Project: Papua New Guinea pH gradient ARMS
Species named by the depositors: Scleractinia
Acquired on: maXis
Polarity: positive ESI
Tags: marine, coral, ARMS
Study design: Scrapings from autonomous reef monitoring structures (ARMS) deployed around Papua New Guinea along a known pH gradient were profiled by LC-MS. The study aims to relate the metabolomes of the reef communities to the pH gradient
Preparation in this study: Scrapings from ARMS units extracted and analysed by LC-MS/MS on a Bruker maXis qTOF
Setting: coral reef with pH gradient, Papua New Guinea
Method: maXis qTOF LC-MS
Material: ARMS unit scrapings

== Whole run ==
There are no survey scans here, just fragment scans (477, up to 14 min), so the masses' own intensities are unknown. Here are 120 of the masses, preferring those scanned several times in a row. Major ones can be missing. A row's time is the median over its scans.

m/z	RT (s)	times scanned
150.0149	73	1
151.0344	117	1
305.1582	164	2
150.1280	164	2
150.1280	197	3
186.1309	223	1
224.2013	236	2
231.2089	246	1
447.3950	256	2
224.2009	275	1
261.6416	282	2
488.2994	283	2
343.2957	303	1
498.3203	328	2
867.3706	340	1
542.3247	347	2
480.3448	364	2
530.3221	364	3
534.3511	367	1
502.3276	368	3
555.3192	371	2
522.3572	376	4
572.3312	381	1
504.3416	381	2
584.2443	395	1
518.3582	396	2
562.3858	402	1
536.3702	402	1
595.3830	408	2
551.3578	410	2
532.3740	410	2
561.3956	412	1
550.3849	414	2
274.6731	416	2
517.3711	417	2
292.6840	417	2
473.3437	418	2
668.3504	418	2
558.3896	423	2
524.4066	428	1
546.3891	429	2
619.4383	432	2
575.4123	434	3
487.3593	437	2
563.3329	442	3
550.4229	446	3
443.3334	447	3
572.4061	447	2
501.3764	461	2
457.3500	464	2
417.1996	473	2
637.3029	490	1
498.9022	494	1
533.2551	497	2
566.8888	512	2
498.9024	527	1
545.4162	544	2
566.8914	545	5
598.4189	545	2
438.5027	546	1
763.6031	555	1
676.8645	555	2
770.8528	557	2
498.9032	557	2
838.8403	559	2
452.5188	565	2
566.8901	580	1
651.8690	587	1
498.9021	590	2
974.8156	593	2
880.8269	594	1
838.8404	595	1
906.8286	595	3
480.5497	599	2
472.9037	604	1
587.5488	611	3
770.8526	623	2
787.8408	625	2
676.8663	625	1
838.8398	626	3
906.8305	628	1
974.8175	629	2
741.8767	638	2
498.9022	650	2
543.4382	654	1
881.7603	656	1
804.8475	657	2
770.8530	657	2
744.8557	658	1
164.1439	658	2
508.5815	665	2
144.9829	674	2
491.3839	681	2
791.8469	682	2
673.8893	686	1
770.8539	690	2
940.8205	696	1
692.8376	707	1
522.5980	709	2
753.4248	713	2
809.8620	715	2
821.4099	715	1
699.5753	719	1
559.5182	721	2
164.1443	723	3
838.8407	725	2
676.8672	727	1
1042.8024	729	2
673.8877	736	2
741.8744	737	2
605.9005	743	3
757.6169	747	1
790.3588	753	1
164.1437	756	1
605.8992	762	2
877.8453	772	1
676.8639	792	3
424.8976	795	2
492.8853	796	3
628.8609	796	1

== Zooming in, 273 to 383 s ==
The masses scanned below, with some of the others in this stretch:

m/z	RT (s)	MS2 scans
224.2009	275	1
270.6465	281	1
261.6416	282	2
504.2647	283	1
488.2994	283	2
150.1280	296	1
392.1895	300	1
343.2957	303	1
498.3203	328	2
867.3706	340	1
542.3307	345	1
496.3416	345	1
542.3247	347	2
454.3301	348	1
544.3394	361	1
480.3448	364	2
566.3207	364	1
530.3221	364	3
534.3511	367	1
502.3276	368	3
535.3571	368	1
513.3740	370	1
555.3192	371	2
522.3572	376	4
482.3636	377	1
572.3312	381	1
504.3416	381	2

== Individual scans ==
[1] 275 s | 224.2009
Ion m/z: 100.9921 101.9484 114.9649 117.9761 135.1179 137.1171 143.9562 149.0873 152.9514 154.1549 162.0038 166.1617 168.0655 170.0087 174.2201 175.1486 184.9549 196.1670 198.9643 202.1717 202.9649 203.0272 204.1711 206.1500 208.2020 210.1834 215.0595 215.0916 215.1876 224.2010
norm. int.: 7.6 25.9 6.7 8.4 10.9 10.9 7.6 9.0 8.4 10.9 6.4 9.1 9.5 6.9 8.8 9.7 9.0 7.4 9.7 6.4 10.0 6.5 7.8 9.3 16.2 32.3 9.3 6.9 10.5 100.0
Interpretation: Ion formula probably C14H26NO+.

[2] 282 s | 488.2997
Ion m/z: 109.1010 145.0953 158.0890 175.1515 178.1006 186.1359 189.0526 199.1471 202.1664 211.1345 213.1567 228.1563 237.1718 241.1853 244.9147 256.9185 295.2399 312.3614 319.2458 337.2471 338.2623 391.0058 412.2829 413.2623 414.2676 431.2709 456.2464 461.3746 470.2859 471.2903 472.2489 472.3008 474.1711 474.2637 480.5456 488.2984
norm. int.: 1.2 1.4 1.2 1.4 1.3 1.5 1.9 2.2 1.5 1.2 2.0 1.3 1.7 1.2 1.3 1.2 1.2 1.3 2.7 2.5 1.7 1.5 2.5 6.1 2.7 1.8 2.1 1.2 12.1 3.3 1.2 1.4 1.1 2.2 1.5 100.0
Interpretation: [M+Na]+ of C26H43NO6; a weak lead is glycocholic acid, CC(CCC(=O)NCC(=O)O)C1CCC2C3C(O)CC4CC(O)CCC4(C)C3CC(O)C12C or something close to it. Confidence 0.57. Likely class: Steroids and steroid derivatives.
Fragment ions: 488.2984 C26H43NNaO6+ (precursor); 470.2859 C26H41NNaO5+; 431.2709 C24H40NaO5+; 413.2623 C24H38NaO4+; 338.2623 C18H37NNaO3+; 337.2471 C22H34NaO+; 319.2458 C17H35O5+; 109.1010 C8H13+

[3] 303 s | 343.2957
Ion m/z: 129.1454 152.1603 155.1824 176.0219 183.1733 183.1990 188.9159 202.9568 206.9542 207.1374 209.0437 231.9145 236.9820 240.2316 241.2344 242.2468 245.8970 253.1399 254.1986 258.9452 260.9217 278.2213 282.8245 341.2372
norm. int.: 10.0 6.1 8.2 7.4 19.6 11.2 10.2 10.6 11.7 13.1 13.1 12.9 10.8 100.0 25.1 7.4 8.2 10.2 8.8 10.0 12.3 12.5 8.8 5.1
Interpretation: The ion is C19H39N2O3+.

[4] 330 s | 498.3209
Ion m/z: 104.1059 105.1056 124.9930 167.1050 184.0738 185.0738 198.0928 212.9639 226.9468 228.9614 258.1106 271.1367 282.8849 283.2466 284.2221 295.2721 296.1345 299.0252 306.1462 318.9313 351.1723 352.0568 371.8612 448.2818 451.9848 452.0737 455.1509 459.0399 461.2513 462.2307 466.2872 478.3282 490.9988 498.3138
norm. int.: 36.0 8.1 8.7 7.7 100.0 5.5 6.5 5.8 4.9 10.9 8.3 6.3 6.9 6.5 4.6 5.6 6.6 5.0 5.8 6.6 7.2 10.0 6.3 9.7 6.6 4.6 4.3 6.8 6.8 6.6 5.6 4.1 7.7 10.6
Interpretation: Ion formula probably C23H49NO8P+. This scan alone may not settle the call. Confidence 0.76.
Fragment ions: 498.3138 C23H49NO8P+ (precursor); 466.2872 C22H45NO7P+; 448.2818 C22H43NO6P+; 284.2221 C16H30NO3+; 198.0928 C13H12NO+; 167.1050 C10H15O2+; 104.1059 C5H14NO+

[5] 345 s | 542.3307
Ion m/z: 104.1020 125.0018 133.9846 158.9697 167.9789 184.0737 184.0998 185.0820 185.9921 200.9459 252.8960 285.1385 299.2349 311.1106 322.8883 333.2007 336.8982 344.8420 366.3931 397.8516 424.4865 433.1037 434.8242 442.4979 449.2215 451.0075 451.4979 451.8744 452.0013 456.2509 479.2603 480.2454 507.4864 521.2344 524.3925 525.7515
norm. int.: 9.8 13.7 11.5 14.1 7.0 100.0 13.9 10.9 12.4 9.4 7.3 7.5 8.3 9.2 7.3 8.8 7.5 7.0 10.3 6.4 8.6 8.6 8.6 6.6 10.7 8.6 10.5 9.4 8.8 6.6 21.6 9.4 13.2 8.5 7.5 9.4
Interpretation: Ion formula probably C28H49NO7P+. This scan alone may not settle the call. Confidence 0.89.
Fragment ions: 480.2454 C25H39NO6P+; 456.2509 C23H39NO6P+; 299.2349 C21H31O+; 185.0820 C9H13O4+; 158.9697 CH4O7P+

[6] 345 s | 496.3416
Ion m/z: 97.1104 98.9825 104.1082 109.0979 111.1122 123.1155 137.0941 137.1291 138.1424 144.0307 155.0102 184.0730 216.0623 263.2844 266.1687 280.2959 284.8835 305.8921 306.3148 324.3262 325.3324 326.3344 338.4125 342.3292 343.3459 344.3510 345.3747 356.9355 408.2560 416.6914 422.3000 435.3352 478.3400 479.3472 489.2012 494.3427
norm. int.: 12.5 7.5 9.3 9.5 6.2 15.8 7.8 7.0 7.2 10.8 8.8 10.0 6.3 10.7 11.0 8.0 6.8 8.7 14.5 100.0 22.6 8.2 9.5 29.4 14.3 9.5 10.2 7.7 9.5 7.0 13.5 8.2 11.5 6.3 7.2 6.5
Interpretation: Ion formula probably C24H51NO7P+. This scan alone may not settle the call. Confidence 0.77.
Fragment ions: 422.3000 C21H45NO5P+; 344.3510 C21H46NO2+; 324.3262 C21H42NO+; 306.3148 C21H40N+; 280.2959 C19H38N+; 155.0102 C3H8O5P+; 137.0941 C9H13O+; 123.1155 C9H15+; 104.1082 C5H14NO+; 98.9825 H4O4P+

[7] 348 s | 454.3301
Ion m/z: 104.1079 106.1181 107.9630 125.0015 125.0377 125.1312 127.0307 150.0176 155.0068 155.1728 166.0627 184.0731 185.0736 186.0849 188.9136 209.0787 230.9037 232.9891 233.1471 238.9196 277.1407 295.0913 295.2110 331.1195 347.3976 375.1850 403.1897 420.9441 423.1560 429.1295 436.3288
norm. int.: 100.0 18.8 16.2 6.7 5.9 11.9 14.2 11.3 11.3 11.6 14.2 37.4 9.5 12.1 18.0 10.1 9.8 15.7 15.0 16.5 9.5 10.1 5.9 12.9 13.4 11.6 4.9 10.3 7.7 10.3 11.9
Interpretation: Tentatively the lipid LPC O-14:0 (C22H48NO6P, [M+H]+).

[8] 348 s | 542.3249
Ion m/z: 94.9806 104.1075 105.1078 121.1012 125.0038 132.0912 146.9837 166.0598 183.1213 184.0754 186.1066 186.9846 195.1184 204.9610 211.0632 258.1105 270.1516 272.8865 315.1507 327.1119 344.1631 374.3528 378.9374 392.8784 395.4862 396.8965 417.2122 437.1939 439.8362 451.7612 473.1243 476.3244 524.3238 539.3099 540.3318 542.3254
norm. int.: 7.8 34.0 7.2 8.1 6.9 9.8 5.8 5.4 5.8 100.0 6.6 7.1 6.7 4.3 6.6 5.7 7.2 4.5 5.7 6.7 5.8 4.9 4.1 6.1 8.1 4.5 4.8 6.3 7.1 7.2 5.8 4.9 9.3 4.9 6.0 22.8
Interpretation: Likely the lipid LPC 20:5 (C28H48NO7P, [M+H]+). Confidence 0.74.
Fragment ions: 542.3254 C28H49NO7P+ (precursor); 344.1631 C16H27NO5P+; 195.1184 C15H15+; 184.0754 C12H10NO+; 146.9837 C4H4O4P+; 121.1012 C9H13+; 104.1075 C5H14NO+

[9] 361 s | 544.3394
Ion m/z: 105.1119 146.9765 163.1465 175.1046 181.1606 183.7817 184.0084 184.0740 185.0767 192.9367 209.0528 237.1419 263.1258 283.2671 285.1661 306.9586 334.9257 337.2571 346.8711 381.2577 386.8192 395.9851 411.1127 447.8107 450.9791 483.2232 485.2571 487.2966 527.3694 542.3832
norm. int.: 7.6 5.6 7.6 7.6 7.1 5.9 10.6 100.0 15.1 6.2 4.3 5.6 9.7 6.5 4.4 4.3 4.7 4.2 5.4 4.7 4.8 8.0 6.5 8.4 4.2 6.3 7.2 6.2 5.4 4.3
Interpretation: Ion formula probably C28H51NO7P+. Confidence 0.59.
Fragment ions: 263.1258 C15H19O4+; 163.1465 C12H19+

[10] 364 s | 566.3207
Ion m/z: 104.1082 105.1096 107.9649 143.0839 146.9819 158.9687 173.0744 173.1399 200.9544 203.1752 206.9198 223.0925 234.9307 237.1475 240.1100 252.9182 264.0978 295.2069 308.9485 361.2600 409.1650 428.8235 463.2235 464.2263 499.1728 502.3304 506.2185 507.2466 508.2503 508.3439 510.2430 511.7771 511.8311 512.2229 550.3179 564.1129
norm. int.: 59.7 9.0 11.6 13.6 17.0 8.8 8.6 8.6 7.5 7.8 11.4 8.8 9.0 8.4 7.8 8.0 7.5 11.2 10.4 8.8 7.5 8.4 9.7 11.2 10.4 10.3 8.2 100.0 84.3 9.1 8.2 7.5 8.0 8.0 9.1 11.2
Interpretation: Tentatively the lipid LPC 20:4 (C28H50NO7P, [M+Na]+). Confidence 0.57.
Fragment ions: 507.2466 C25H41NaO7P+; 463.2235 C23H37NaO6P+; 295.2069 C21H27O+; 223.0925 C10H16NaO4+; 200.9544 C4H3NaO6P+; 104.1082 C5H14NO+

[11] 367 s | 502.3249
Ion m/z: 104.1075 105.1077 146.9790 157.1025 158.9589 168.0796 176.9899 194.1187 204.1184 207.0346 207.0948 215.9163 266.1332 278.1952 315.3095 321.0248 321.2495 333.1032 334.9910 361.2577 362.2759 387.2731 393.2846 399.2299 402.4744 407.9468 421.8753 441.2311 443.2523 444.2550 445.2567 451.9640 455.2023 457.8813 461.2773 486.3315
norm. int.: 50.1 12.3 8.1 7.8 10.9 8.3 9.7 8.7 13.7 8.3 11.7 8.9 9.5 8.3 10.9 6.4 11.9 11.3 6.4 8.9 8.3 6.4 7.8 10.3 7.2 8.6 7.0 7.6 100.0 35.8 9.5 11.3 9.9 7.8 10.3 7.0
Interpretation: Tentatively the lipid LPC O-16:1 (C24H50NO6P, [M+Na]+). Confidence 0.57.
Fragment ions: 443.2523 C21H41NaO6P+; 157.1025 C12H13+; 104.1075 C5H14NO+

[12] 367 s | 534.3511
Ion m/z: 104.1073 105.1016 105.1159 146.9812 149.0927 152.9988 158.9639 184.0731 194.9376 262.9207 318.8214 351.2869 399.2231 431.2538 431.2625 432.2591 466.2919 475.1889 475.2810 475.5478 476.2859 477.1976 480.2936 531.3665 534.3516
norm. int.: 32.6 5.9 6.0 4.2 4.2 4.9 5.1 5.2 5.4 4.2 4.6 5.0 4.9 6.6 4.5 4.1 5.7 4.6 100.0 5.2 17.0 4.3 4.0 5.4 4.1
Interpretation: Ion formula probably C25H54NNaO7P+. Confidence 0.64.
Fragment ions: 534.3516 C25H54NNaO7P+ (precursor); 475.2810 C22H45NaO7P+; 431.2538 C20H41NaO6P+; 146.9812 C2H5NaO4P+; 104.1073 C5H14NO+
Ranked candidates for C25H54NO7P [M+Na]+: 1-O-(2-methoxyhexadecyl)-glycerol-3-phosphocholine, CCCCCCCCCCCCCCC(COCC(O)COP(=O)([O-])OCC[N+](C)(C)C)OC, p=0.38; none of these, p=0.62

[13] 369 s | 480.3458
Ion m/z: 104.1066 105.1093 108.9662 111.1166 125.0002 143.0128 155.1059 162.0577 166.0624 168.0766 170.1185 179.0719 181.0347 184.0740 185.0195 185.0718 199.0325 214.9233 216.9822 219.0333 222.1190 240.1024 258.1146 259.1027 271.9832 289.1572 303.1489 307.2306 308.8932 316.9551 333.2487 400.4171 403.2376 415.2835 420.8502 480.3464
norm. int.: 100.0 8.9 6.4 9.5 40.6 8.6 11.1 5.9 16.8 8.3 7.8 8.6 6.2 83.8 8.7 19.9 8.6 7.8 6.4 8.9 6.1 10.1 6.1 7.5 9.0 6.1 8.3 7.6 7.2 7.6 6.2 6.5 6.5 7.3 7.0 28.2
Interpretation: Comes out with scan 11, and together they fit one molecule, C24H50NO6P, as [M+Na]+ there and [M+H]+ here. The ion is then C24H51NO6P+.
Fragment ions: 480.3464 C24H51NO6P+ (precursor); 185.0195 C4H10O6P+; 170.1185 C9H16NO2+; 168.0766 C5H15NO3P+; 166.0624 C5H13NO3P+; 155.1059 C9H15O2+; 125.0002 C2H6O4P+; 111.1166 C8H15+; 104.1066 C5H14NO+

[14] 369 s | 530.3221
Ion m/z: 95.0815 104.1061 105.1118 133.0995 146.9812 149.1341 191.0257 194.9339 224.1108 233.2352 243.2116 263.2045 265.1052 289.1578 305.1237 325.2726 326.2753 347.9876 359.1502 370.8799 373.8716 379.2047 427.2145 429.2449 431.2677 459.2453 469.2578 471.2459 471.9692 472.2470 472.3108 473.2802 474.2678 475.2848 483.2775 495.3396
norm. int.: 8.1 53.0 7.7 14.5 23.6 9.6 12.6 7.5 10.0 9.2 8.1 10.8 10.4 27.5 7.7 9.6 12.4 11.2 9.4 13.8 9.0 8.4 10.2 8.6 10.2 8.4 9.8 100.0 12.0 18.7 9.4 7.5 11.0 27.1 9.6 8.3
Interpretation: Tentatively the lipid LPC 17:1 (C25H50NO7P, [M+Na]+). Confidence 0.57.
Fragment ions: 483.2775 C24H45NaO6P+; 475.2848 C24H44O7P+; 472.3108 C23H48NNaO5P+; 471.2459 C22H41NaO7P+; 459.2453 C21H41NaO7P+; 243.2116 C18H27+; 146.9812 C2H5NaO4P+; 104.1061 C5H14NO+

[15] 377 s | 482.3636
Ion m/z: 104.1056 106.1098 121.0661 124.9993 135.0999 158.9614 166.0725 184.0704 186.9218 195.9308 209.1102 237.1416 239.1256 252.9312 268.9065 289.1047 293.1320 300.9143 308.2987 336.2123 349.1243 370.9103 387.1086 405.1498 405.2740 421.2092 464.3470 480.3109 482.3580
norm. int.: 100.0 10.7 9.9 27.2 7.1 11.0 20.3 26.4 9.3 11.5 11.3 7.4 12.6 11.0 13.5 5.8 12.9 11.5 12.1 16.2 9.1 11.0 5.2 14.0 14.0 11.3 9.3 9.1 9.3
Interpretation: The ion is C24H53NO6P+. This scan alone may not settle the call.

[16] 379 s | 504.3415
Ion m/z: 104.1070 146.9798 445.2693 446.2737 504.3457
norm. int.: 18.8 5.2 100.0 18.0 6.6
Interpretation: Tentatively the lipid LPC O-16:0 (C24H52NO6P, [M+Na]+). Confidence 0.58.
Fragment ions: 504.3457 C24H52NNaO6P+ (precursor); 445.2693 C21H43NaO6P+; 104.1070 C5H14NO+

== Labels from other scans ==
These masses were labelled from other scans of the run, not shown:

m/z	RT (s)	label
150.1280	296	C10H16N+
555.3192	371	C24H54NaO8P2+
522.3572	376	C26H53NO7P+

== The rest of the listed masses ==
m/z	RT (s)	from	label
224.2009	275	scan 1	tentatively C14H26NO+
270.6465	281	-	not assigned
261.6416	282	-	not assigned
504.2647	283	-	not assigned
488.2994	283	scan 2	tentatively glycocholic acid or an isomer, C26H43NO6 [M+Na]+
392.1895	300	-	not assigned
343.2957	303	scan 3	probably C19H39N2O3+
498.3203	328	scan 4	tentatively C23H49NO8P+
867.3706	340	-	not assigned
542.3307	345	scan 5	tentatively C28H49NO7P+
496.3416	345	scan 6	tentatively C24H51NO7P+
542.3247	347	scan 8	likely LPC 20:5, C28H48NO7P [M+H]+
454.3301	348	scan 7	tentatively LPC O-14:0, C22H48NO6P [M+H]+
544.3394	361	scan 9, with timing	probably [M+H]+ of the molecule that gives 566.3207 (tentatively LPC 20:4)
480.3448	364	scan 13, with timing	probably [M+H]+ of the molecule that gives 502.3276 (tentatively LPC O-16:1)
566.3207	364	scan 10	tentatively LPC 20:4, C28H50NO7P [M+Na]+
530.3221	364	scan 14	tentatively LPC 17:1, C25H50NO7P [M+Na]+
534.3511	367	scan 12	tentatively C25H54NNaO7P+
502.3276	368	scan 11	tentatively LPC O-16:1, C24H50NO6P [M+Na]+
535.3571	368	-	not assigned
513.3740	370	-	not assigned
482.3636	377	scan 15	probably C24H53NO6P+
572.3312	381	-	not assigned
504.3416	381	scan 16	tentatively LPC O-16:0, C24H52NO6P [M+Na]+

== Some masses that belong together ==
- At 364 s, 2 masses probably come from one molecule, tentatively LPC 20:4 (C28H50NO7P): 566.3207 [M+Na]+ and 544.3394 [M+H]+.
- At 368 s, 2 masses probably come from one molecule, tentatively LPC O-16:1 (C24H50NO6P): 502.3276 [M+Na]+ and 480.3448 [M+H]+.